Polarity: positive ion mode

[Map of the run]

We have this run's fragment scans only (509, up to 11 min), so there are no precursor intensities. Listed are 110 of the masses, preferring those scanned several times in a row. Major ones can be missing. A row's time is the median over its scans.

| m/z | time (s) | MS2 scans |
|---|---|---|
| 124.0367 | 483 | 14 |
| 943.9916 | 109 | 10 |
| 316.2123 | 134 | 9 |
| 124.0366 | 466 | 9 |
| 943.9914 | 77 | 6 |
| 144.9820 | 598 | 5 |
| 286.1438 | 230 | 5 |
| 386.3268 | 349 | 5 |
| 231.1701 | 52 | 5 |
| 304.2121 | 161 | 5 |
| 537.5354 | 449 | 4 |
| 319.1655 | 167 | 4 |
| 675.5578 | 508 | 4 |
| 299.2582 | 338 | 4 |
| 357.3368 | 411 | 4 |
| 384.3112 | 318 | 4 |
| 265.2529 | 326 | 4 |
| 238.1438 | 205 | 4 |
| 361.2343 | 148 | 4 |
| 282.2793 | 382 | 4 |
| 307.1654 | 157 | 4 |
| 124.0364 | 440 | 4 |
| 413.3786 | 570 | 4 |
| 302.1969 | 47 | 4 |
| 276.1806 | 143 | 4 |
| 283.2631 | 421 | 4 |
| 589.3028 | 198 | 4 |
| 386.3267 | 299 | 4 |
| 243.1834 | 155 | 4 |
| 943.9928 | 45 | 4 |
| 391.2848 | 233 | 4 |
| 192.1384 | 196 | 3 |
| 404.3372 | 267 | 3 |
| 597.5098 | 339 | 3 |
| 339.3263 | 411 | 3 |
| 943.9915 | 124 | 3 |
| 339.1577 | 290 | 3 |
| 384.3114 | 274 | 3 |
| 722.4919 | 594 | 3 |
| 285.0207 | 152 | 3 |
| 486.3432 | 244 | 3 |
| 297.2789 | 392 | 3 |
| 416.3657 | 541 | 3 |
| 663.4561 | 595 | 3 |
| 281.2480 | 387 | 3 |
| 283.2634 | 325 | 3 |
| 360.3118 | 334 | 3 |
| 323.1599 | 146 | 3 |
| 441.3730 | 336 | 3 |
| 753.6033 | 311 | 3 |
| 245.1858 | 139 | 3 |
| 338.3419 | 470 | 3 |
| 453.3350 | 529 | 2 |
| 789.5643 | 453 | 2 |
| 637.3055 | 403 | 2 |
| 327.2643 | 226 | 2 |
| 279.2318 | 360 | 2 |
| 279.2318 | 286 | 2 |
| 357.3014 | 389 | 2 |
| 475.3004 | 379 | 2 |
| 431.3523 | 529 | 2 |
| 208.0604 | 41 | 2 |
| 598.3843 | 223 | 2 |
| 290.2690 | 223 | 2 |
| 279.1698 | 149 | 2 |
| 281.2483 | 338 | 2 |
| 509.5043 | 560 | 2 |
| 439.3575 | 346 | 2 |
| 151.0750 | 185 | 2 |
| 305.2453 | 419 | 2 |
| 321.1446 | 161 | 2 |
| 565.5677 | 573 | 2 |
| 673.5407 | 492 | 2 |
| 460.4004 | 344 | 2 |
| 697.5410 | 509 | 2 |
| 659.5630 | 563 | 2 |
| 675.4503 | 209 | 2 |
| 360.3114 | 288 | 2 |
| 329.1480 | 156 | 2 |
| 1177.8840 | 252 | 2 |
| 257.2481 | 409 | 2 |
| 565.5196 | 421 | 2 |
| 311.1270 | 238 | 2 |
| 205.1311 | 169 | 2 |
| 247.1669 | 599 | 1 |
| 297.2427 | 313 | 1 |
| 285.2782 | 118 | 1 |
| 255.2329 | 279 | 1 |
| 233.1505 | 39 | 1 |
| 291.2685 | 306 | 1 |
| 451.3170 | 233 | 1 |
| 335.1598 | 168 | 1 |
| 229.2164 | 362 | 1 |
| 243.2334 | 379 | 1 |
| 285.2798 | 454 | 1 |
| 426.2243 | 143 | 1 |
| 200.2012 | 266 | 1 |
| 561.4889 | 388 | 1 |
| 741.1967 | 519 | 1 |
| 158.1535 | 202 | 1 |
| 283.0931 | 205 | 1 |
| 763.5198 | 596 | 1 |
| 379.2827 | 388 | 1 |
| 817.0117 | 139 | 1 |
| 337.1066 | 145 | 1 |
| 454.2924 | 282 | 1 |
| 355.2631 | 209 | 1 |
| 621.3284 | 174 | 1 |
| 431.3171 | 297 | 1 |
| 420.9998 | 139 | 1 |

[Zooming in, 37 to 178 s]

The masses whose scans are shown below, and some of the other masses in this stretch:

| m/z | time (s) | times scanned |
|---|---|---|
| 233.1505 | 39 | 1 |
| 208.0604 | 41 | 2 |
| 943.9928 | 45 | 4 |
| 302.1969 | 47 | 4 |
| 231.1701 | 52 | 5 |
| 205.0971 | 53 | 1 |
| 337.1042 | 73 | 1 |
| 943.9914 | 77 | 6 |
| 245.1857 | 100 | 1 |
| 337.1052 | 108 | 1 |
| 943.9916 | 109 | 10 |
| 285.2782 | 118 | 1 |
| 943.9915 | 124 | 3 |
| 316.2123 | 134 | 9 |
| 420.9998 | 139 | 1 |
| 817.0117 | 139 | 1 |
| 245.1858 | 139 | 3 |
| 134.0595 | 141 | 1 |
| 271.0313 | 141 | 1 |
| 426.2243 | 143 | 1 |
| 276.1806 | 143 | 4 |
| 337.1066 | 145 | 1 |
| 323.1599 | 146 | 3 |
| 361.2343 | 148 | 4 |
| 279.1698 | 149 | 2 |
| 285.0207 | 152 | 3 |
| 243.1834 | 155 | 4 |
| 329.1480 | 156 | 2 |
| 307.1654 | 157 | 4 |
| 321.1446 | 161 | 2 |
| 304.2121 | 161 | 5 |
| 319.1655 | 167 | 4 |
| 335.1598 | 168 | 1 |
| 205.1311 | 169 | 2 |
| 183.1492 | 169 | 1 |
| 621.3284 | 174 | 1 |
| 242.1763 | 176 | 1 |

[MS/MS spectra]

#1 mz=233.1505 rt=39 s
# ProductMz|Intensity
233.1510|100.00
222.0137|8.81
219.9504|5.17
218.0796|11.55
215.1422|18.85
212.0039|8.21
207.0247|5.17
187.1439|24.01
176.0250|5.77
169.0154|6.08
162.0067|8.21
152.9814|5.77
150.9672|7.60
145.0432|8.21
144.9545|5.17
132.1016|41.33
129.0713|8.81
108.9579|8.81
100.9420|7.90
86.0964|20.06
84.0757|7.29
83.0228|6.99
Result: Ion C10H21N2O4+, likely [M+H]+ of C10H20N2O4; structure open.

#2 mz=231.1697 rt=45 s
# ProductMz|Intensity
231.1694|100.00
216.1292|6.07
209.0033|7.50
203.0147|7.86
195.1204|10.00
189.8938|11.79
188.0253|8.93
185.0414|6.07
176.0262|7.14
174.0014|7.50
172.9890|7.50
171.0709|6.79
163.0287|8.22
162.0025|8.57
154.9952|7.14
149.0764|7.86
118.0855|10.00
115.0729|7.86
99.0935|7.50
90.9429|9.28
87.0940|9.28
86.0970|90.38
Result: [M+H]+ of C11H22N2O3; probably ValylIsoleucine, CCC(C)C(NC(=O)C(N)C(C)C)C(=O)O or a near isomer. A better scan would help confirm this. Estimated probability 0.72.
Fragment ions: 231.1694 precursor; 118.0855 C5H12NO2+; 86.0970 C5H12N+

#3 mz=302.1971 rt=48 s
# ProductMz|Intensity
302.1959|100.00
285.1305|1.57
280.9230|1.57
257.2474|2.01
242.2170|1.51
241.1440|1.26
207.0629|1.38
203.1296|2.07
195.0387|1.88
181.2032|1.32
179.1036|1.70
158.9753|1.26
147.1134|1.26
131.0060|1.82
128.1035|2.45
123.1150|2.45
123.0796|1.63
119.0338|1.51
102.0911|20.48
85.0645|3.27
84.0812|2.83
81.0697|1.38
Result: Tentative composition C15H28NO5+. A better scan would help confirm this. Estimated probability 0.74.
Chance of each structure for C15H27NO5 [M+H]+: CC(CC=O)CN(C(=O)OC(C)(C)C)C(=O)OC(C)(C)C 0.07; CC(C)(C)OC(=O)NC1(COC(=O)OC(C)(C)C)CCC1 0.06; CC1(C)CC(OC(=O)CCC(=O)O)CC(C)(C)N1CCO 0.05; CCON1C(C)(C)CC(OC(=O)CCC(=O)O)CC1(C)C 0.03; none of these 0.79
Fragment ions: 302.1959 precursor; 241.1440 C13H21O4+; 203.1296 C13H17NO+•; 123.0796 C8H11O+; 119.0338 C4H7O4+; 102.0911 C5H12NO+; 85.0645 C5H9O+; 84.0812 C5H10N+; 81.0697 C6H9+

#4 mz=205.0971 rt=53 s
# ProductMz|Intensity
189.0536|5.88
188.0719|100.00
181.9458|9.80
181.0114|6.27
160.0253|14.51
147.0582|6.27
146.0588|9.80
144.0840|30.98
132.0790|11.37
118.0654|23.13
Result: Composition C11H13N2O2+; not identified further. A better scan would help confirm this.

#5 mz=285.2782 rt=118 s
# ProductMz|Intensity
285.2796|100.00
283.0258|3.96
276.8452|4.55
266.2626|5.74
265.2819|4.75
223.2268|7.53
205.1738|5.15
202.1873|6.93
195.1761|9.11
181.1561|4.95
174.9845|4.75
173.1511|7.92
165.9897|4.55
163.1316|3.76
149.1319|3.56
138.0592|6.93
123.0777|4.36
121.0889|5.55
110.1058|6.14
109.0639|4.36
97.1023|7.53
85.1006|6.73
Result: Tentative composition C18H37O2+.

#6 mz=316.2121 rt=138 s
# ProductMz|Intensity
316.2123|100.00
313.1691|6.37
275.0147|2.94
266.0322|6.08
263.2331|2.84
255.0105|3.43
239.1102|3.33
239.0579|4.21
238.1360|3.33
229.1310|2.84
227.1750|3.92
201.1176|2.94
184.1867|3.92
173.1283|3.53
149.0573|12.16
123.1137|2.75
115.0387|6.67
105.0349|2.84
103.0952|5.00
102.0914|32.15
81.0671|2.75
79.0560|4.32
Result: Tentative composition C16H30NO5+. A better scan would help confirm this.

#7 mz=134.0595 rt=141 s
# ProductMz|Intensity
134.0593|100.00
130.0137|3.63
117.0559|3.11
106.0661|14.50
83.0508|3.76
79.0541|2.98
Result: Ion C8H8NO+, likely [M+H]+ of C8H7NO; structure open. A better scan would help confirm this. Estimated probability 0.85.
Chance of each structure for C8H7NO [M+H]+: 2-Oxindole, O=C1Cc2ccccc2N1 0.33; 2H-isoindol-5-ol, Oc1ccc2c[nH]cc2c1 0.05; 1H-isoindol-5-ol, Oc1ccc2c(c1)C=NC2 0.03; none of these 0.59
Fragment ions: 134.0593 precursor; 106.0661 C7H8N+; 79.0541 C6H7+

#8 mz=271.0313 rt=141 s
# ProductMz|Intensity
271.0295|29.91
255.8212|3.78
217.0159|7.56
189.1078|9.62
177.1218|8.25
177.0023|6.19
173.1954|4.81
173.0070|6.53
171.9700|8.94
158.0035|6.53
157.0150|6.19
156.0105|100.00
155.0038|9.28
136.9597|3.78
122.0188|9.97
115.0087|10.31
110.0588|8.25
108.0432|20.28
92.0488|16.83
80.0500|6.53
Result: [M+H]+ of C9H10N4O2S2, probably sulfamethizole, Cc1nnc(NS(=O)(=O)c2ccc(N)cc2)s1. Estimated probability 0.88. Likely class: Benzene and substituted derivatives.
Chance of each structure for C9H10N4O2S2 [M+H]+: sulfamethizole, Cc1nnc(NS(=O)(=O)c2ccc(N)cc2)s1 0.88; none of these 0.12
Fragment ions: 271.0295 precursor; 156.0105 C6H6NO2S+; 92.0488 C6H6N+; 80.0500 C5H6N+

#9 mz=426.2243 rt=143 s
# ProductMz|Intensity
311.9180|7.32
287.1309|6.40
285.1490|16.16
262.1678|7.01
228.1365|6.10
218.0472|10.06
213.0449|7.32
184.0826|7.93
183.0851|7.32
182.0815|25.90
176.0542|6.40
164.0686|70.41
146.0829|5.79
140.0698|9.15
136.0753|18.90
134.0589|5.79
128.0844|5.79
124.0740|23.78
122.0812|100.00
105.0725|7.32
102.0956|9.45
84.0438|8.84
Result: By mass alone: 122.0812 C4H12NO3+, 84.0438 C4H6NO+.

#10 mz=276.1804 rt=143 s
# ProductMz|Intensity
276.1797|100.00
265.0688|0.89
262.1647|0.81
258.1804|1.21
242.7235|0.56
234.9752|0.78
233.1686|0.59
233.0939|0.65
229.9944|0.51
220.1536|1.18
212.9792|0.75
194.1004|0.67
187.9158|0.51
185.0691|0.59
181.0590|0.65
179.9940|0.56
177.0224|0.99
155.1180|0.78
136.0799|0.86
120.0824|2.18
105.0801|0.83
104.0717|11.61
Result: Tentative composition C13H26NO5+. A better scan would help confirm this.

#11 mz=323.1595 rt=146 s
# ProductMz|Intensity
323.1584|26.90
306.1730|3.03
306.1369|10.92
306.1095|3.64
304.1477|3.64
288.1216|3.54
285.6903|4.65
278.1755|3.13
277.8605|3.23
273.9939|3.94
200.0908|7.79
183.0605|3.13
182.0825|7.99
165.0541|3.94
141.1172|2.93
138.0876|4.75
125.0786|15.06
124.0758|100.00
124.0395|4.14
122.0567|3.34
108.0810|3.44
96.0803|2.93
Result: Tentative composition C16H23N2O5+. Estimated probability 0.55.
Fragment ions: 323.1584 precursor; 200.0908 C9H14NO4+; 124.0758 C7H10NO+; 124.0395 C6H6NO2+

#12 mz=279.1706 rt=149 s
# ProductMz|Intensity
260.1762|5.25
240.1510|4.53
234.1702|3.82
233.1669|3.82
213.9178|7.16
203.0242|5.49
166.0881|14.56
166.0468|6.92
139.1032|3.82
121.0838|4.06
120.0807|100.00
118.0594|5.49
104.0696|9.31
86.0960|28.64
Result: Ion C15H23N2O3+, likely [M+H]+ of C15H22N2O3; structure open. A better scan would help confirm this. Estimated probability 0.76.
Chance of each structure for C15H22N2O3 [M+H]+: H-Leu-Phe-OH, CC(C)CC(N)C(=O)NC(Cc1ccccc1)C(=O)O 0.08; H-Ile-Phe, CCC(C)C(N)C(=O)NC(Cc1ccccc1)C(=O)O 0.07; 2-(2-aminohexanoylamino)-3-phenylpropanoic acid, CCCCC(N)C(=O)NC(Cc1ccccc1)C(=O)O 0.05; none of these 0.80
Fragment ions: 120.0807 C8H10N+; 104.0696 C4H10NO2+; 86.0960 C5H12N+

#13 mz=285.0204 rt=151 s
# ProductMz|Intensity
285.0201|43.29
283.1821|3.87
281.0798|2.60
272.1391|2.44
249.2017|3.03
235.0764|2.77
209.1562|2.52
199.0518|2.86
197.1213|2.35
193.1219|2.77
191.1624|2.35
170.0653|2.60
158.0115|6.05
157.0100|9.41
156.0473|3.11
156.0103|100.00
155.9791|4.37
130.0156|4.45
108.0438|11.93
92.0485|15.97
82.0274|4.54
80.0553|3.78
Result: [M+H]+ of C10H9ClN4O2S, probably Sulfachloropyridazine, Nc1ccc(S(=O)(=O)Nc2ccc(Cl)nn2)cc1. Estimated probability 0.86. Likely class: Benzene and substituted derivatives.
Chance of each structure for C10H9ClN4O2S [M+H]+: Sulfachloropyridazine, Nc1ccc(S(=O)(=O)Nc2ccc(Cl)nn2)cc1 0.86; Sulfaclozine, Nc1ccc(S(=O)(=O)Nc2cncc(Cl)n2)cc1 0.04; none of these 0.10
Fragment ions: 285.0201 precursor; 158.0115 C5H5ClN3O+; 156.0103 C6H6NO2S+; 130.0156 C4H5ClN3+; 108.0438 C6H6NO+; 92.0485 C6H6N+

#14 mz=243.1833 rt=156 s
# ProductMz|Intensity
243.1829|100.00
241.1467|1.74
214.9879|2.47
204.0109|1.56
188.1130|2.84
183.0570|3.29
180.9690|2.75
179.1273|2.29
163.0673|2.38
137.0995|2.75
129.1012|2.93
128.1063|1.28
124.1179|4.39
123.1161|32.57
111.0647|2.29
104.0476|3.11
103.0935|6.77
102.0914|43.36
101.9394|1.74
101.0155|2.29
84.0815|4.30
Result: By mass alone: 123.1161 C9H15+, 84.0815 C5H10N+.

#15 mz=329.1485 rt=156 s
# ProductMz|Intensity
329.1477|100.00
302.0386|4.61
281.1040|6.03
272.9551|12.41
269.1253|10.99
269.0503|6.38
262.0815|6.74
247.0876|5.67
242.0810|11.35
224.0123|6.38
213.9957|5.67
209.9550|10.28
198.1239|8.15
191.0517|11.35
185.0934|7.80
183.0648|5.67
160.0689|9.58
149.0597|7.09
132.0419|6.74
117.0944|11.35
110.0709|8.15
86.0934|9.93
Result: Composition C16H22N2NaO4+; not identified further. This ion alone may not settle the call.

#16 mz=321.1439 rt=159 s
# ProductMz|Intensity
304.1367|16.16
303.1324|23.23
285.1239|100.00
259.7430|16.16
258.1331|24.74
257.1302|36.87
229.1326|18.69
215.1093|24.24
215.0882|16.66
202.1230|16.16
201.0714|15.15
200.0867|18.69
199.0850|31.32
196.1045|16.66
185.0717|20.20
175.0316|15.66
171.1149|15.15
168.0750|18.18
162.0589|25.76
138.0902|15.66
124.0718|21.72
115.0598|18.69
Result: Ion C16H21N2O5+, likely [M+H]+ of C16H20N2O5; structure open.

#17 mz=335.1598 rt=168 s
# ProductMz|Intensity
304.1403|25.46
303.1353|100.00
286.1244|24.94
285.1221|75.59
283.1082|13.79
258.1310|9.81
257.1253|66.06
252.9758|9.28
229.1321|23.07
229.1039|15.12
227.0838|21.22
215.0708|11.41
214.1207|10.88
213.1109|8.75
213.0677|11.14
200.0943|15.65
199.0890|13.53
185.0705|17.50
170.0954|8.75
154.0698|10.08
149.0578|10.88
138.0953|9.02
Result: Tentative composition C17H23N2O5+. Estimated probability 0.52.
Fragment ions: 303.1353 C16H19N2O4+; 285.1221 C16H17N2O3+; 283.1082 C16H15N2O3+; 257.1253 C12H19NO5+•; 229.1321 C14H17N2O+; 215.0708 C13H11O3+; 213.1109 C11H17O4+; 200.0943 C12H12N2O+•; 185.0705 C11H9N2O+; 170.0954 C12H12N+; 154.0698 C4H12NO5+

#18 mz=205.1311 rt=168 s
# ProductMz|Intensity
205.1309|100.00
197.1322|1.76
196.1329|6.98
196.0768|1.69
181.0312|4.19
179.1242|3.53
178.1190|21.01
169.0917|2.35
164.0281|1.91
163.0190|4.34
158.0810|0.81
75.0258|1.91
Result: Composition C10H18N2NaO+; not identified further. A better scan would help confirm this.

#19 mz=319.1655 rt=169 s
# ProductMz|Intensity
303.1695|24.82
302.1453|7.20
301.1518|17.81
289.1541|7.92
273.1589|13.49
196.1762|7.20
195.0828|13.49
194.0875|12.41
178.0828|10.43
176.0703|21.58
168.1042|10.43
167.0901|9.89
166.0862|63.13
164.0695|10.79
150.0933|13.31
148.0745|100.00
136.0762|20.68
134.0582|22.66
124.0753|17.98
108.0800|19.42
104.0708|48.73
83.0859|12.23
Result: Ion C17H23N2O4+, likely [M+H]+ of C17H22N2O4; structure open. Estimated probability 0.82.
Chance of each structure for C17H22N2O4 [M+H]+: CCc1c(Cc2[nH]c(C(=O)O)c(C)c2CC)[nH]c(C(=O)O)c1C 0.20; none of these 0.80
Fragment ions: 289.1541 C16H21N2O3+; 273.1589 C16H21N2O2+; 176.0703 C10H10NO2+; 166.0862 C9H12NO2+; 164.0695 C9H10NO2+; 148.0745 C9H10NO+; 136.0762 C8H10NO+; 124.0753 C7H10NO+; 108.0800 C7H10N+; 104.0708 C4H10NO2+; 83.0859 C6H11+

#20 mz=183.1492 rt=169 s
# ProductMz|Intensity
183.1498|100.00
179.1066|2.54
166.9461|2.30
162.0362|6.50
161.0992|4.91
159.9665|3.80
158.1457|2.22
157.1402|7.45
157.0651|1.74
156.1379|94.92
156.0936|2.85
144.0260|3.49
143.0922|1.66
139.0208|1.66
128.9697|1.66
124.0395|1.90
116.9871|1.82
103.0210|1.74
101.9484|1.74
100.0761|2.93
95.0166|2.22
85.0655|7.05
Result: Ion C10H19N2O+, likely [M+H]+ of C10H18N2O; structure open. A better scan would help confirm this. Estimated probability 0.92.
Fragment ions: 183.1498 precursor; 156.1379 C9H18NO+; 85.0655 C5H9O+

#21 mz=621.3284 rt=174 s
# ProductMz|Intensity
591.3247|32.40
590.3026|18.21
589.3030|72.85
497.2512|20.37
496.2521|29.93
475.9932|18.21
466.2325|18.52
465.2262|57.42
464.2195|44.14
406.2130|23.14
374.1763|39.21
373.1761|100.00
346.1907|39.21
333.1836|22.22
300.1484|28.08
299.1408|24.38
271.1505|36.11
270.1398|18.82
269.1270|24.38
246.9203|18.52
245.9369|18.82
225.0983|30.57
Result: Ion C34H45N4O7+, likely [M+H]+ of C34H44N4O7; structure open. A better scan would help confirm this. Estimated probability 0.75.
Chance of each structure for C34H44N4O7 [M+H]+: CCC1=C(C)C(Cc2[nH]c(C=C3N=C(C=C4NC(=O)C(C)C4C(C)OC)C(C)=C3CCC(=O)O)c(CCC(=O)O)c2C)NC1=O (in silico) 0.06; CCC1=C(C)C(=O)NC1Cc1[nH]c(C=C2N=C(C=C3NC(=O)C(C)C3C(C)OC)C(C)=C2CCC(=O)O)c(CCC(=O)O)c1C (in silico) 0.04; none of these 0.90
Fragment ions: 589.3030 C33H41N4O6+; 497.2512 C29H37O7+; 465.2262 C28H33O6+; 406.2130 C24H28N3O3+; 374.1763 C24H24NO3+; 373.1761 C20H25N2O5+; 346.1907 C22H24N3O+; 333.1836 C23H25O2+; 300.1484 C20H18N3+; 271.1505 C9H23N2O7+; 270.1398 C21H18+•; 269.1270 C16H17N2O2+; 225.0983 C9H13N4O3+

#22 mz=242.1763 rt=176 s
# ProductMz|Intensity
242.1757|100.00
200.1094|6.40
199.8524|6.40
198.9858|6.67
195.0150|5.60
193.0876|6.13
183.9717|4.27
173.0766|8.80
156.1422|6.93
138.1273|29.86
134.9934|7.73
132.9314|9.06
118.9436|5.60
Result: Tentative composition C13H24NO3+. A better scan would help confirm this.

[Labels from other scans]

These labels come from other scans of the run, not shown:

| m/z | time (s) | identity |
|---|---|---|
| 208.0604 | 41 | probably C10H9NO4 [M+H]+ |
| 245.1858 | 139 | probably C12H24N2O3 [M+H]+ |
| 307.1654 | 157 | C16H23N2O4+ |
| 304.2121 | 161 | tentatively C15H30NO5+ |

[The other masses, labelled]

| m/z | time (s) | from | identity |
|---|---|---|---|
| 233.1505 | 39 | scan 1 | probably C10H20N2O4 [M+H]+ |
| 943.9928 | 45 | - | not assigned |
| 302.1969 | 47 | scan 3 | tentatively C15H28NO5+ |
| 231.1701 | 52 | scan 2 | likely ValylIsoleucine or an isomer, C11H22N2O3 [M+H]+ |
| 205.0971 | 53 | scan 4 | probably C11H13N2O2+ |
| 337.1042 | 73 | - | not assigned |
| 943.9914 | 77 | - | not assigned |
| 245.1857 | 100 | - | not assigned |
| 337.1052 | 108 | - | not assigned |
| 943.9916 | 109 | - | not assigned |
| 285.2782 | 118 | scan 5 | tentatively C18H37O2+ |
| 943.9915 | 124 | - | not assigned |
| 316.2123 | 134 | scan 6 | tentatively C16H30NO5+ |
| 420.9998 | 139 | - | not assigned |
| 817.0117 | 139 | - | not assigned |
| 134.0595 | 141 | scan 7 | probably C8H7NO [M+H]+ |
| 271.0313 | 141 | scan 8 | likely sulfamethizole, C9H10N4O2S2 [M+H]+, often an added standard |
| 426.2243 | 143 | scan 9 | not assigned |
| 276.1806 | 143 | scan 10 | tentatively C13H26NO5+ |
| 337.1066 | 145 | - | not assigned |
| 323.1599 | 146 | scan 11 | tentatively C16H23N2O5+ |
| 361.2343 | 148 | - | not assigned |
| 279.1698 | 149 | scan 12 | probably C15H22N2O3 [M+H]+ |
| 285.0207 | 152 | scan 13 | likely Sulfachloropyridazine, C10H9ClN4O2S [M+H]+, often an added standard |
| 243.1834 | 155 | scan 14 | not assigned |
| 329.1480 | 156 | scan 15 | probably C16H22N2NaO4+ |
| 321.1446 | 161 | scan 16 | probably C16H20N2O5 [M+H]+ |
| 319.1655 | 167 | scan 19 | probably C17H22N2O4 [M+H]+ |
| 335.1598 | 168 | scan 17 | tentatively C17H23N2O5+ |
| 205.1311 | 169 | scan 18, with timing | probably [M+Na]+ of the molecule that gives 183.1492 (C10H18N2O) |
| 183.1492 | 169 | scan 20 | probably C10H18N2O [M+H]+ |
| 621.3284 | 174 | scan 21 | probably C34H44N4O7 [M+H]+ |
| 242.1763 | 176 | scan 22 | tentatively C13H24NO3+ |

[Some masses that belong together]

- At 169 s, 2 masses probably come from one molecule, C10H18N2O: 183.1492 [M+H]+ and 205.1311 [M+Na]+.